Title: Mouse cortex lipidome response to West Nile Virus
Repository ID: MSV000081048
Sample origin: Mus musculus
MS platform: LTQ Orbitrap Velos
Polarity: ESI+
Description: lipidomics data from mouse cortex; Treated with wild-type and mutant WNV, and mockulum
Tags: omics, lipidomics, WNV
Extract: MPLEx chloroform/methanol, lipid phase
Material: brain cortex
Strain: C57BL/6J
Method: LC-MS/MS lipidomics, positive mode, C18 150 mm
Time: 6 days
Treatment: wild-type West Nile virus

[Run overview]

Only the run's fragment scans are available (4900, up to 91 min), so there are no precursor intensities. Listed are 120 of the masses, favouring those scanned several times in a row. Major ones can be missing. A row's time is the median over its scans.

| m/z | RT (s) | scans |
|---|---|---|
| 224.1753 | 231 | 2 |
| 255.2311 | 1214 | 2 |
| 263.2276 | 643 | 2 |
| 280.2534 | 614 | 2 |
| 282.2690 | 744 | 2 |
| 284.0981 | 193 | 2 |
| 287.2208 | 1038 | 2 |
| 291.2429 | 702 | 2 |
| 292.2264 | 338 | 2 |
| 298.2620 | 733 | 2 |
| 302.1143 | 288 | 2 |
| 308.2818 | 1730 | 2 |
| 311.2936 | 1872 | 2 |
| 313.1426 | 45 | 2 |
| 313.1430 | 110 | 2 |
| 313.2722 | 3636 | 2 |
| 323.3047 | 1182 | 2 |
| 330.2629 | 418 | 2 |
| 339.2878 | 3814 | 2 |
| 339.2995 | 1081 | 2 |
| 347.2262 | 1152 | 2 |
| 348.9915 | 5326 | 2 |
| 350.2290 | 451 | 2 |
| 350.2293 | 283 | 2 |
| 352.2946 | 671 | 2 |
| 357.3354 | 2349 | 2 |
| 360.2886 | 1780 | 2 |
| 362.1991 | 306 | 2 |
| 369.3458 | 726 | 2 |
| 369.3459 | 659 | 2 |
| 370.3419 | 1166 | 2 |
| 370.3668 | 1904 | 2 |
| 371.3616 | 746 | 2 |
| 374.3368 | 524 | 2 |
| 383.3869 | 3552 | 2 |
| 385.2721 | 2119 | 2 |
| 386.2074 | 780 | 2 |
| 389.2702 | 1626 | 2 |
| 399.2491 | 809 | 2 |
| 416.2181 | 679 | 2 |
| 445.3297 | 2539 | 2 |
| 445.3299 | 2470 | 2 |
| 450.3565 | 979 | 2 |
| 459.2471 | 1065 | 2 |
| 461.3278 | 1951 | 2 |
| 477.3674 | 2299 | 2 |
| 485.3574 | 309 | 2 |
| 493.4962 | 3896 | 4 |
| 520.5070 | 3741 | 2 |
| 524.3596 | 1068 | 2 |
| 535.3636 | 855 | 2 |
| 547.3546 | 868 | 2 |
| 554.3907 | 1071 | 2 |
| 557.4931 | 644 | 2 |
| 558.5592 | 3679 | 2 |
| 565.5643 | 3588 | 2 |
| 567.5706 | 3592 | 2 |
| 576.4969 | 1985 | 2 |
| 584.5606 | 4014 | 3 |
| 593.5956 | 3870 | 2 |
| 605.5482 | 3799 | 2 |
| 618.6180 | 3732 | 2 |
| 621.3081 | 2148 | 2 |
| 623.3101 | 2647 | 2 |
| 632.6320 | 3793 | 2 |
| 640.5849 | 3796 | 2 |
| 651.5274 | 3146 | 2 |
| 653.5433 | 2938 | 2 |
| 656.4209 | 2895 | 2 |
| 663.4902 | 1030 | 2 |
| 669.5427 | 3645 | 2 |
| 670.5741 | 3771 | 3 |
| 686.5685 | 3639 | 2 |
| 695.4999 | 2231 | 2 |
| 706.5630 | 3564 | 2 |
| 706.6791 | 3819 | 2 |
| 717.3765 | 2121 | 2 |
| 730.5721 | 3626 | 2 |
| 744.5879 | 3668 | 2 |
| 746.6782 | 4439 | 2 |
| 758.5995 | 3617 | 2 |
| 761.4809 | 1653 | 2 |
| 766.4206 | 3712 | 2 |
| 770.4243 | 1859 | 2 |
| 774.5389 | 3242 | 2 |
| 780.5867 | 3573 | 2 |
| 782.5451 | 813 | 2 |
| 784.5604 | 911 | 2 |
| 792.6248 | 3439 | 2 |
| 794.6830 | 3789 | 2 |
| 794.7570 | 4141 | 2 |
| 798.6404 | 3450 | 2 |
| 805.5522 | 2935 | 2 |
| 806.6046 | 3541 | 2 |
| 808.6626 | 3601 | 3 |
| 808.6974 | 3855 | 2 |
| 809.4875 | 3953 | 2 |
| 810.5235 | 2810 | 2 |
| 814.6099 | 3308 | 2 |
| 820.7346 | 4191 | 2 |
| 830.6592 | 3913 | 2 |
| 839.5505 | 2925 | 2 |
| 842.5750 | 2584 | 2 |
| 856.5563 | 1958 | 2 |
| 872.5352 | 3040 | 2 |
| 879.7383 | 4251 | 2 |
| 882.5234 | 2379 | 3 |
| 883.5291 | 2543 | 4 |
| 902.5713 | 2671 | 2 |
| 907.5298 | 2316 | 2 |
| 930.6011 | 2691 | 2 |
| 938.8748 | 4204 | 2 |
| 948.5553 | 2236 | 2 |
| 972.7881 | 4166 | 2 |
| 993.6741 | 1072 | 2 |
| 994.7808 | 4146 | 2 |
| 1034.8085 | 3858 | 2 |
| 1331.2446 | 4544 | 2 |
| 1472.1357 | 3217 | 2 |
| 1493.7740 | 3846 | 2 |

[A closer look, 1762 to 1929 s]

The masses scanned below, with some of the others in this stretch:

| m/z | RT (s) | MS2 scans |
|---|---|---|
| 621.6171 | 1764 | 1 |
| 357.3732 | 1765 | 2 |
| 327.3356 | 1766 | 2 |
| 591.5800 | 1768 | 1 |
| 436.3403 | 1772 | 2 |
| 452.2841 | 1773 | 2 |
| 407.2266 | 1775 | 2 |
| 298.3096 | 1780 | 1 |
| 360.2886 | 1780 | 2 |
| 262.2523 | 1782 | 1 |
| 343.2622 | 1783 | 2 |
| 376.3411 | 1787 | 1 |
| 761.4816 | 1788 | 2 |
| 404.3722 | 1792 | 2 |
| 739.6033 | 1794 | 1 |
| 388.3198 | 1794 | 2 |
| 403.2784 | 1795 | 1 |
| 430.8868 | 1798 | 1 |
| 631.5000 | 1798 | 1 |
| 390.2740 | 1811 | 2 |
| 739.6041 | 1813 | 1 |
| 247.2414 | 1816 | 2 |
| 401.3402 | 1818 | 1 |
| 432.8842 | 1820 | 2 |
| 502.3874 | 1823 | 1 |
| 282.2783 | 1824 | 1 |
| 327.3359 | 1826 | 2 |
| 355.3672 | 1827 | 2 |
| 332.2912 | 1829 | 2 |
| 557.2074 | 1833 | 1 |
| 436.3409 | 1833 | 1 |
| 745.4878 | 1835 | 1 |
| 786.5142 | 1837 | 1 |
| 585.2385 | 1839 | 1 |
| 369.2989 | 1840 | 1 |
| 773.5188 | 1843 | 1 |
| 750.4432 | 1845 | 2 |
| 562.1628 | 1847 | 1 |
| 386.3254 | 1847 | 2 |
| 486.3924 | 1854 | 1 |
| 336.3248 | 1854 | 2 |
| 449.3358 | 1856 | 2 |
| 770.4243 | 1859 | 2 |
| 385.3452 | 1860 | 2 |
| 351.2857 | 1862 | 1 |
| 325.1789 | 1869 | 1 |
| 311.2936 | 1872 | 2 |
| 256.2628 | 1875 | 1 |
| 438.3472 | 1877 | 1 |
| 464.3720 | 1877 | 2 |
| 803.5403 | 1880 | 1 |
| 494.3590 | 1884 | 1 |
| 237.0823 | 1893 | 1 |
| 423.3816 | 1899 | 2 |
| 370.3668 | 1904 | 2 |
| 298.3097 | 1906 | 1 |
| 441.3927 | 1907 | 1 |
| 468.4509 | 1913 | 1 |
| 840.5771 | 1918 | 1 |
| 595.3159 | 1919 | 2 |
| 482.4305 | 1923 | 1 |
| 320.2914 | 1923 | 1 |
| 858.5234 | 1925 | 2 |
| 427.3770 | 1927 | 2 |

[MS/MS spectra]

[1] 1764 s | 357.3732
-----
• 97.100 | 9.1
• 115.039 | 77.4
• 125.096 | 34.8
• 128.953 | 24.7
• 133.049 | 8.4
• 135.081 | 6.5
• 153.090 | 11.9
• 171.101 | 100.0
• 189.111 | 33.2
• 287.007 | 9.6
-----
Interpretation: By mass alone: 135.081 C9H11O+, 125.096 C8H13O+, 115.039 C5H7O3+.

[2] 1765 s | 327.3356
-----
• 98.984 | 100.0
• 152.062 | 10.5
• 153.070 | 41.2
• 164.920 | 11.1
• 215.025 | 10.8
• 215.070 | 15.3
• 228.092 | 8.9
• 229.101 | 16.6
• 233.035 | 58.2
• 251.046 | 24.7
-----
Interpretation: No confident match or formula.

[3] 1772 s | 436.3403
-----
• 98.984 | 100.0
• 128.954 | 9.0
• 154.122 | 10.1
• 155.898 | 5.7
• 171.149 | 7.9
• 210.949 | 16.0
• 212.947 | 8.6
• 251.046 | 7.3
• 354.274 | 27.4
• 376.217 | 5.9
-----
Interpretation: Ion formula probably C26H46NO4+. This scan alone may not settle the call. Some main peaks are unassigned, so the spectrum may be mixed.

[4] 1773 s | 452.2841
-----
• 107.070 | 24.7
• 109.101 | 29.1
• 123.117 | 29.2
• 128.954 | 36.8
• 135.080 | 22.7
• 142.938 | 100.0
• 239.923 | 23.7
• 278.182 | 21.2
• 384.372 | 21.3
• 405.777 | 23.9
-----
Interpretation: By mass alone: 123.117 C9H15+, 109.101 C8H13+, 107.070 C4H11O3+.

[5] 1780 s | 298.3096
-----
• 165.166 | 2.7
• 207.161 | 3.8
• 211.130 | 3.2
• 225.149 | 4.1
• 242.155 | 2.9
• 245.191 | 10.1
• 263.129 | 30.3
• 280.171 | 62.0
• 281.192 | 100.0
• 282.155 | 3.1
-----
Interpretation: Ion formula probably C19H40NO+.

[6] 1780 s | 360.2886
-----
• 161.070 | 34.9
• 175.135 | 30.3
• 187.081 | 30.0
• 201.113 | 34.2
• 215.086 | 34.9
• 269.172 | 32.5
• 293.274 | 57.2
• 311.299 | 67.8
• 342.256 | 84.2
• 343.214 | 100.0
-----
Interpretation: The ion is C23H38NO2+. This scan alone may not settle the call. Some main peaks are unassigned, so the spectrum may be mixed.

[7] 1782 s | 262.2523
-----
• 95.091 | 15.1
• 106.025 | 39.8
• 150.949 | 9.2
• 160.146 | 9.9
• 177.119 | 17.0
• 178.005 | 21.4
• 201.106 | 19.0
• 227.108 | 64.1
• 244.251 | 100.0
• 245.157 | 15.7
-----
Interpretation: Ion formula probably C18H32N+. This ion alone may not settle the call.

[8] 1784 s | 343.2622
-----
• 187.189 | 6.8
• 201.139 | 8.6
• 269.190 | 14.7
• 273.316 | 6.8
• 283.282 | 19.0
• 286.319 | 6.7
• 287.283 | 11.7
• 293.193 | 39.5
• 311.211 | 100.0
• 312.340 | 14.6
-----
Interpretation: The ion is C23H35O2+. This scan alone may not settle the call. Some main peaks are unassigned, so the spectrum may be mixed.

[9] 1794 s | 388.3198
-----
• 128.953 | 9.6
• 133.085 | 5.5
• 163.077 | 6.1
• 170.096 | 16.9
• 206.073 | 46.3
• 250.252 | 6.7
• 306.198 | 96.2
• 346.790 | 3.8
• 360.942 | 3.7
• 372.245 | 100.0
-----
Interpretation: Ion formula probably C25H42NO2+. This scan alone may not settle the call. Some main peaks are unassigned, so the spectrum may be mixed.

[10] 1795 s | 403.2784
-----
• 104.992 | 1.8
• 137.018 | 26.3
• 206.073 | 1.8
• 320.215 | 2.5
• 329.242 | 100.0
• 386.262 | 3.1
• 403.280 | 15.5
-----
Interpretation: Formula candidates: C20H39N2O6+, score 0.14.

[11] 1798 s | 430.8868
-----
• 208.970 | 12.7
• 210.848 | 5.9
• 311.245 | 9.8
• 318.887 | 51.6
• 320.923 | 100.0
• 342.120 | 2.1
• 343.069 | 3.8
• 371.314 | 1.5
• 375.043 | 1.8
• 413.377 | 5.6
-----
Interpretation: Reads as inorganic or metal-containing ion. This scan alone may not settle the call.

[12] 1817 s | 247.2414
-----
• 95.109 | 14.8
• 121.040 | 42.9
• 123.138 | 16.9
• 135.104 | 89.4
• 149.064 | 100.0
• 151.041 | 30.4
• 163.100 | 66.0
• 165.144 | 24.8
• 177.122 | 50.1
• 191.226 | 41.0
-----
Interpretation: The ion is C18H31+. This scan alone may not settle the call. Some main peaks are unassigned, so the spectrum may be mixed.

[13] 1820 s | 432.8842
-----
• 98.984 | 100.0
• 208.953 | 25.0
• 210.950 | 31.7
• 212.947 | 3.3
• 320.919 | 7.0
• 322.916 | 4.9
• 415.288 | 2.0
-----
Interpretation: Reads as inorganic or metal-containing ion.

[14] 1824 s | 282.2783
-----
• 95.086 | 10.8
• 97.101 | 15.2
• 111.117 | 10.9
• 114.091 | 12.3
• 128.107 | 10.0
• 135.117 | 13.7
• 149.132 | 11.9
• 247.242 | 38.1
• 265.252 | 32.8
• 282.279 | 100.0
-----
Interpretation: A weak lead: FA 18:1 amide, C18H35NO, [M+H]+.
Fragment ions:
282.279 C18H36NO+ precursor
265.252 C18H33O+ (NH3 lost)
247.242 C18H31+ (H2O + NH3 lost)
149.132 C11H17+
135.117 C10H15+
128.107 C7H14NO+ (C11H22 lost)
114.091 C6H12NO+ (C12H24 lost)
111.117 C8H15+ (C10H21NO lost)
97.101 C7H13+ (C11H23NO lost)
95.086 C7H11+ (C11H25NO lost)

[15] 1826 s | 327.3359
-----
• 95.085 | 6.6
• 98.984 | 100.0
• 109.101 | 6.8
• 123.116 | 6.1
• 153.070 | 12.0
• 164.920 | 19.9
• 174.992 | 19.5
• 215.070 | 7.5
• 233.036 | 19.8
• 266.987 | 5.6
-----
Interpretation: By mass alone: 123.116 C9H15+, 109.101 C8H13+, 95.085 C7H11+.

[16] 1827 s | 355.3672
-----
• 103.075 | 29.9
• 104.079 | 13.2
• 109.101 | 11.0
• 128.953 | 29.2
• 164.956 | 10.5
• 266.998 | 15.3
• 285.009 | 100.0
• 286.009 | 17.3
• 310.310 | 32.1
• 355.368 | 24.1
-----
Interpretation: Reads as siloxane background ion.

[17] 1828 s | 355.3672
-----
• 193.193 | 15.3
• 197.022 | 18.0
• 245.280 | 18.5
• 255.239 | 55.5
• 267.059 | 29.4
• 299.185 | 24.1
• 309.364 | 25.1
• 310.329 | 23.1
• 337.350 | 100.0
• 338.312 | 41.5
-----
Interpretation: Reads as siloxane background ion. This scan alone may not settle the call.

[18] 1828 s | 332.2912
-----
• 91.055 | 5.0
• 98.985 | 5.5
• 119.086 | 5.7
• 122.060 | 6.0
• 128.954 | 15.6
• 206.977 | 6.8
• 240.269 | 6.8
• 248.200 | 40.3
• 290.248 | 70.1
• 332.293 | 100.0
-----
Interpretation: Ion formula probably C22H38NO+.
Fragment ions:
332.293 C22H38NO+ precursor
290.248 C19H32NO+ (C3H6 lost)
248.200 C16H26NO+ (C6H12 lost)
240.269 C16H34N+ (C6H4O lost)
122.060 C7H8NO+
119.086 C9H11+
91.055 C7H7+

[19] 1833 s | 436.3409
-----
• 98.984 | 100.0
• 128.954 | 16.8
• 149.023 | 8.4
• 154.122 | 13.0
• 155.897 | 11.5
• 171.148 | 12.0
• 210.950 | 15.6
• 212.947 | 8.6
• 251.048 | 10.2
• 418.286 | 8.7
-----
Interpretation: Ion formula probably C26H46NO4+. This scan alone may not settle the call. Some main peaks are unassigned, so the spectrum may be mixed.

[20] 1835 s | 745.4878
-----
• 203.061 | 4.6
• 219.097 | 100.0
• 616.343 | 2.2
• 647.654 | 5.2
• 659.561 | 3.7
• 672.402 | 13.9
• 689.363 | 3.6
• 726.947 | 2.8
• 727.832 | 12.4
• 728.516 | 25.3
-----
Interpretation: Ion formula probably C44H65N4O6+. This ion alone may not settle the call.
Fragment ions:
672.402 C40H54N3O6+ (C4H11N lost)
219.097 C8H15N2O5+

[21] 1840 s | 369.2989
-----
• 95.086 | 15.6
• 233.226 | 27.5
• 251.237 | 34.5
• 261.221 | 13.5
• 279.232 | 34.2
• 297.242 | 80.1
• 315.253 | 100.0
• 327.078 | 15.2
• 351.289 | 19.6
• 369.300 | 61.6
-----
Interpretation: The ion is C22H41O4+.
Chance of each structure:
0.25 1,6-dioxacyclotetracosane-7,24-dione, O=C1CCCCCCCCCCCCCCCCC(=O)OCCCCO1 as [M+H]+
0.04 O=C(O)CCCCCCCCCCCCCCCCC(=O)OCCCCO as [M+H-H2O]+ (in silico)
0.71 something else
Fragment ions:
369.300 C22H41O4+ precursor
351.289 C22H39O3+ (H2O lost)
315.253 C18H35O4+ (C4H6 lost)
297.242 C18H33O3+ (C4H8O lost)
279.232 C18H31O2+ (C4H10O2 lost)
251.237 C17H31O+ (C5H10O3 lost)
233.226 C17H29+ (C5H12O4 lost)
95.086 C7H11+

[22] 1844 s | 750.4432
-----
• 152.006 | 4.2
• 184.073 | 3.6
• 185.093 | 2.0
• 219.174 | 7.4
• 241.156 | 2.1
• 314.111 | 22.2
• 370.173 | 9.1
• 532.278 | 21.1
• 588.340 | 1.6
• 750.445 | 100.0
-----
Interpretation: C44H61N3NaO6+; most likely C44H61N3O6 as [M+Na]+. No structure assigned.
Chance of each structure for C44H61N3O6 [M+Na]+:
0.24 CC(C)(C)c1cc(Cn2c(=O)n(Cc3cc(C(C)(C)C)c(O)c(C(C)(C)C)c3)c(=O)n(Cc3cc(C(C)(C)C)c(O)c(C(C)(C)C)c3)c2=O)ccc1O
0.03 CCCCc1cc(O)ccc1Cn1c(=O)n(Cc2cc(CCCC)c(O)c(CCCC)c2)c(=O)n(Cc2cc(CCCC)c(O)c(CCCC)c2)c1=O
0.73 something else
Fragment ions:
750.445 C44H61N3NaO6+ precursor
532.278 C29H39N3NaO5+
370.173 C18H25N3NaO4+
314.111 C14H17N3NaO4+
241.156 C15H22NaO+
219.174 C15H23O+
185.093 C11H14NaO+
152.006 C3H3N3NaO3+

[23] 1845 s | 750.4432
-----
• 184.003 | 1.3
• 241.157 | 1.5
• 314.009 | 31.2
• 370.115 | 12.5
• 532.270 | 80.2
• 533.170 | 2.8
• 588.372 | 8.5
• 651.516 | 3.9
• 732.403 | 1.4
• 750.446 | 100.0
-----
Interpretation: C44H61N3NaO6+; most likely C44H61N3O6 as [M+Na]+. No structure assigned. This scan alone may not settle the call.
Chance of each structure for C44H61N3O6 [M+Na]+:
0.17 CC(C)(C)c1cc(Cn2c(=O)n(Cc3cc(C(C)(C)C)c(O)c(C(C)(C)C)c3)c(=O)n(Cc3cc(C(C)(C)C)c(O)c(C(C)(C)C)c3)c2=O)ccc1O
0.83 something else
Fragment ions:
750.446 C44H61N3NaO6+ precursor
532.270 C32H38NO6+
370.115 C20H17N3NaO3+

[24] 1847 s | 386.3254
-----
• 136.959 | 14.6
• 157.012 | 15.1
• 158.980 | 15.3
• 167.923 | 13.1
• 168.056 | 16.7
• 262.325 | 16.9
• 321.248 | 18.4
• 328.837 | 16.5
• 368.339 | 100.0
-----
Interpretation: Ion formula probably C22H44NO4+. This scan alone may not settle the call.

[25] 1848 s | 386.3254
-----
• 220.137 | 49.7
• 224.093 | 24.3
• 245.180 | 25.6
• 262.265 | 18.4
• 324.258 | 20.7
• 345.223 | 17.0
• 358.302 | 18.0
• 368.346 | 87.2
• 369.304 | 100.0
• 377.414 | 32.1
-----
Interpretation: Ion formula probably C22H44NO4+.

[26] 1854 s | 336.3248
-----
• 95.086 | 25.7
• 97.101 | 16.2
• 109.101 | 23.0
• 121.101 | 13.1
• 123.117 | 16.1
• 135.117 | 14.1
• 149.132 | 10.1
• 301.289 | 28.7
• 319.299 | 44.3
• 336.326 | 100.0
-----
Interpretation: A weak lead: FA 22:2 amide, C22H41NO, [M+H]+.
Fragment ions:
336.326 C22H42NO+ precursor
319.299 C22H39O+ (NH3 lost)
301.289 C22H37+ (H2O + NH3 lost)
149.132 C11H17+ (C11H25NO lost)
135.117 C10H15+
123.117 C9H15+
121.101 C9H13+
109.101 C8H13+
97.101 C7H13+
95.086 C7H11+

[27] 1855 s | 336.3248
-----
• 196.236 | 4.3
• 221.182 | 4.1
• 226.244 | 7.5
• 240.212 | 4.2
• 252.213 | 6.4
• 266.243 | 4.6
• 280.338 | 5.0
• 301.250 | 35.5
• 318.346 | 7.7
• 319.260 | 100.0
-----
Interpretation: The ion is C22H42NO+. This scan alone may not settle the call. Some main peaks are unassigned, so the spectrum may be mixed.

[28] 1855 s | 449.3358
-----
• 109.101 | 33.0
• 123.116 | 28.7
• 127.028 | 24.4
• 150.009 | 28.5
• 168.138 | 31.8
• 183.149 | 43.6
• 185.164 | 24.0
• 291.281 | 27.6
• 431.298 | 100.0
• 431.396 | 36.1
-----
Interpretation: Ion formula probably C26H45N2O4+. This scan alone may not settle the call.

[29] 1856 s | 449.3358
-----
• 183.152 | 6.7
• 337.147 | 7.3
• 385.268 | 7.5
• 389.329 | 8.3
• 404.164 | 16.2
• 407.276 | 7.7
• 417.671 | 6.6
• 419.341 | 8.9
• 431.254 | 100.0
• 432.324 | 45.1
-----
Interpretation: Ion formula probably C26H45N2O4+. This scan alone may not settle the call. Some main peaks are unassigned, so the spectrum may be mixed.

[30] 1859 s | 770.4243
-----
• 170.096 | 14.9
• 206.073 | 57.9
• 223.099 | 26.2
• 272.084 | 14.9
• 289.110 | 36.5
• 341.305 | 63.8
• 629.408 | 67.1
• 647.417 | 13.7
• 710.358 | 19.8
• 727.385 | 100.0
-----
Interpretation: Neutral losses: C2H8NO4P to 629.408. By mass alone: 170.096 C12H12N+.

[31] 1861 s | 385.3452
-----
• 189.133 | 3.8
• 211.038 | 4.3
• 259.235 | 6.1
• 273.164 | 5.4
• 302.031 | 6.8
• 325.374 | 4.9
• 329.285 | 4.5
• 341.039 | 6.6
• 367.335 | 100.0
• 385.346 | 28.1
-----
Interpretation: C27H45O+; most likely C27H44O as [M+H]+. No structure assigned.
Chance of each structure for C27H44O [M+H]+:
0.17 Vitamin D3, C=C1CCC(O)CC1=CC=C1CCCC2(C)C1CCC2C(C)CCCC(C)C
0.83 something else
Fragment ions:
385.346 C27H45O+ precursor
367.335 C27H43+ (H2O lost)
329.285 C23H37O+ (C4H8 lost)

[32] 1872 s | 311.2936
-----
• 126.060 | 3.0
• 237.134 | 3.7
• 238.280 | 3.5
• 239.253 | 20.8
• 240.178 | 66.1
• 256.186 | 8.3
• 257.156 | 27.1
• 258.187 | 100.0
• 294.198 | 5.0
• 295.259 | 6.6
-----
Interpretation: Ion formula probably C20H39O2+. Some main peaks are unassigned, so the spectrum may be mixed.

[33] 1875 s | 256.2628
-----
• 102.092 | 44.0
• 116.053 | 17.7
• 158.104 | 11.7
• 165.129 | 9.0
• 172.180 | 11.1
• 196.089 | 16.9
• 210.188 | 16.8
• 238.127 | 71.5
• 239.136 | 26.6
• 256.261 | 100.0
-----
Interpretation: By mass alone: 102.092 C5H12NO+.

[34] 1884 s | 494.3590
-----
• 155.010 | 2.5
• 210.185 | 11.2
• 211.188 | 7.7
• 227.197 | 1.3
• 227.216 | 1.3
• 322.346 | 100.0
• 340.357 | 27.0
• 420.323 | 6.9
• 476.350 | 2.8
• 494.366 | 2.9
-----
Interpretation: Probably LPE O-20:1, C25H52NO6P, as [M+H]+.
Fragment ions:
420.323 C22H47NO4P+ (C3H6O2 lost)
340.357 C22H46NO+ (C3H7O5P lost)
322.346 C22H44N+ (C3H9O6P lost)
210.185 C13H24NO+

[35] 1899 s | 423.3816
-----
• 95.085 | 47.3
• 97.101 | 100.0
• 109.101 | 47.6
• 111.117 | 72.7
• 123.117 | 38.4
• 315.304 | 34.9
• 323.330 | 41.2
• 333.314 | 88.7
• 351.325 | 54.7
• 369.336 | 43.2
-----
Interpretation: Ion formula probably C27H51O3+.
Fragment ions:
369.336 C23H45O3+ (C4H6 lost)
351.325 C23H43O2+ (C4H8O lost)
333.314 C23H41O+ (C4H10O2 lost)
323.330 C22H43O+ (C5H8O2 lost)
123.117 C9H15+
111.117 C8H15+
109.101 C8H13+
97.101 C7H13+
95.085 C7H11+

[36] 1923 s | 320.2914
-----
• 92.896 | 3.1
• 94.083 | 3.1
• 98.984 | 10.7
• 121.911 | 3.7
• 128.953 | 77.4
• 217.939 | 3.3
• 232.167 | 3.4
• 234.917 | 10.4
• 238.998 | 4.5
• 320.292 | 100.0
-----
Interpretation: Ion formula probably C19H39NNaO+. This scan alone may not settle the call.

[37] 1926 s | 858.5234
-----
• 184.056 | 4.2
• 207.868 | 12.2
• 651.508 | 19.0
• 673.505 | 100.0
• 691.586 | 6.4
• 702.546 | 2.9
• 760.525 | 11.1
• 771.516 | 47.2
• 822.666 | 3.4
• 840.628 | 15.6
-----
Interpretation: C46H78NNaO10P+; most likely C46H78NO10P as [M+Na]+. No structure assigned. Class: Glycerophospholipids. This scan alone may not settle the call.

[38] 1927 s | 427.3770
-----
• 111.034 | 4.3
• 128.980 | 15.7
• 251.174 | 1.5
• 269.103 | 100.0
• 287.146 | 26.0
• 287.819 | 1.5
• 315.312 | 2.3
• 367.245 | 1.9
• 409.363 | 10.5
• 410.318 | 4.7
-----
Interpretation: The ion is C26H51O4+. This scan alone may not settle the call. Some main peaks are unassigned, so the spectrum may be mixed.

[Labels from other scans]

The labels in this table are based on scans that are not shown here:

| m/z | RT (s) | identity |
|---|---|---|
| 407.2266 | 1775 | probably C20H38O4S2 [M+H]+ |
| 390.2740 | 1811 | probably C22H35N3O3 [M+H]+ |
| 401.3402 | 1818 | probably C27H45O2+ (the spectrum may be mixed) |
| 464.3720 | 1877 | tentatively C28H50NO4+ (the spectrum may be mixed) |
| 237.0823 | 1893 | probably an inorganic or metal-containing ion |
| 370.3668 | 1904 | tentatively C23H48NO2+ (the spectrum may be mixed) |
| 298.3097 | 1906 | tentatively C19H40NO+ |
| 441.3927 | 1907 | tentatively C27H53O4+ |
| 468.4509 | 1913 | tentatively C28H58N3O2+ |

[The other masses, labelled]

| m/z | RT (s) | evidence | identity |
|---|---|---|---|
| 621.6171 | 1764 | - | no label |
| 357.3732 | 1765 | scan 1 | no label |
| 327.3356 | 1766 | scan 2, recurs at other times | no label (perhaps background, or a peak's tail) |
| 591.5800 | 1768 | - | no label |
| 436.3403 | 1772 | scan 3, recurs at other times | tentatively C26H46NO4+ (the spectrum may be mixed) (perhaps background, or a peak's tail) |
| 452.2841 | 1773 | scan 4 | no label |
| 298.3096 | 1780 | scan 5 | tentatively C19H40NO+ |
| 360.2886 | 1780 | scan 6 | probably C23H38NO2+ (the spectrum may be mixed) |
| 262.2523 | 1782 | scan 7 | tentatively C18H32N+ |
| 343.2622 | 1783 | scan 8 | probably C23H35O2+ (the spectrum may be mixed) |
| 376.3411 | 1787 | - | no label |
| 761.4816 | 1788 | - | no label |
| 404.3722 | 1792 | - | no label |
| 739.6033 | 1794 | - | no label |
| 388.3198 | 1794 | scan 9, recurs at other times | tentatively C25H42NO2+ (the spectrum may be mixed) (perhaps background, or a peak's tail) |
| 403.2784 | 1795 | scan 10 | no label |
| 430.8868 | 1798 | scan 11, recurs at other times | probably an inorganic or metal-containing ion (perhaps background, or a peak's tail) |
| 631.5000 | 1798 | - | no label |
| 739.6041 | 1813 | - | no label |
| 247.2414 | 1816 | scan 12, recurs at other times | probably C18H31+ (the spectrum may be mixed) (perhaps background, or a peak's tail) |
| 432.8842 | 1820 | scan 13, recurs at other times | probably an inorganic or metal-containing ion (perhaps background, or a peak's tail) |
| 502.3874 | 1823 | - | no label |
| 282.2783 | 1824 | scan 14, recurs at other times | tentatively FA 18:1 amide, C18H35NO [M+H]+, usually a lab contaminant (perhaps background, or a peak's tail) |
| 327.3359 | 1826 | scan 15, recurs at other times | no label (perhaps background, or a peak's tail) |
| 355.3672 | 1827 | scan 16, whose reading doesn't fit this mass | no label |
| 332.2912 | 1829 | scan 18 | tentatively C22H38NO+ |
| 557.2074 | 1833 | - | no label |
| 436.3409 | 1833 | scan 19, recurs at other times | tentatively C26H46NO4+ (the spectrum may be mixed) (perhaps background, or a peak's tail) |
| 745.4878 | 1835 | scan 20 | tentatively C44H65N4O6+ |
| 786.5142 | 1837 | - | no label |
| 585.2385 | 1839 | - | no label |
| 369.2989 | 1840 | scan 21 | C22H41O4+ |
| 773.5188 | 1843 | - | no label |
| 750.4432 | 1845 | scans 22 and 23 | probably C44H61N3O6 [M+Na]+ |
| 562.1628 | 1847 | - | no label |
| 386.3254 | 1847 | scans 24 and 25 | tentatively C22H44NO4+ |
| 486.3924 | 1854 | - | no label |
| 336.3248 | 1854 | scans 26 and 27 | tentatively FA 22:2 amide, C22H41NO [M+H]+, usually a lab contaminant |
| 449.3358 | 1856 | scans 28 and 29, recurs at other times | tentatively C26H45N2O4+ (perhaps background, or a peak's tail) |
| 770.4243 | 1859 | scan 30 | no label |
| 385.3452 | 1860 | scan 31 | probably C27H44O [M+H]+ |
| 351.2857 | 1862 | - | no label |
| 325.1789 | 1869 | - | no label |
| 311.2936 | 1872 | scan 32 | tentatively C20H39O2+ (the spectrum may be mixed) |
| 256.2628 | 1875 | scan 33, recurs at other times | no label (perhaps background, or a peak's tail) |
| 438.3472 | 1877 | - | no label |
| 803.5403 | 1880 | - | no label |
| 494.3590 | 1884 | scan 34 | likely LPE O-20:1, C25H52NO6P [M+H]+ |
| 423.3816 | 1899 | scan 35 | tentatively C27H51O3+ |
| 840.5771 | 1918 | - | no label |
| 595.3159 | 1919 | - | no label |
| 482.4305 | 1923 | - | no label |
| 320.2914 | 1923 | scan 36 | tentatively C19H39NNaO+ |
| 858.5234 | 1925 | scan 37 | probably C46H78NO10P [M+Na]+ |
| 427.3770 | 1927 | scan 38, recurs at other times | probably C26H51O4+ (the spectrum may be mixed) (perhaps background, or a peak's tail) |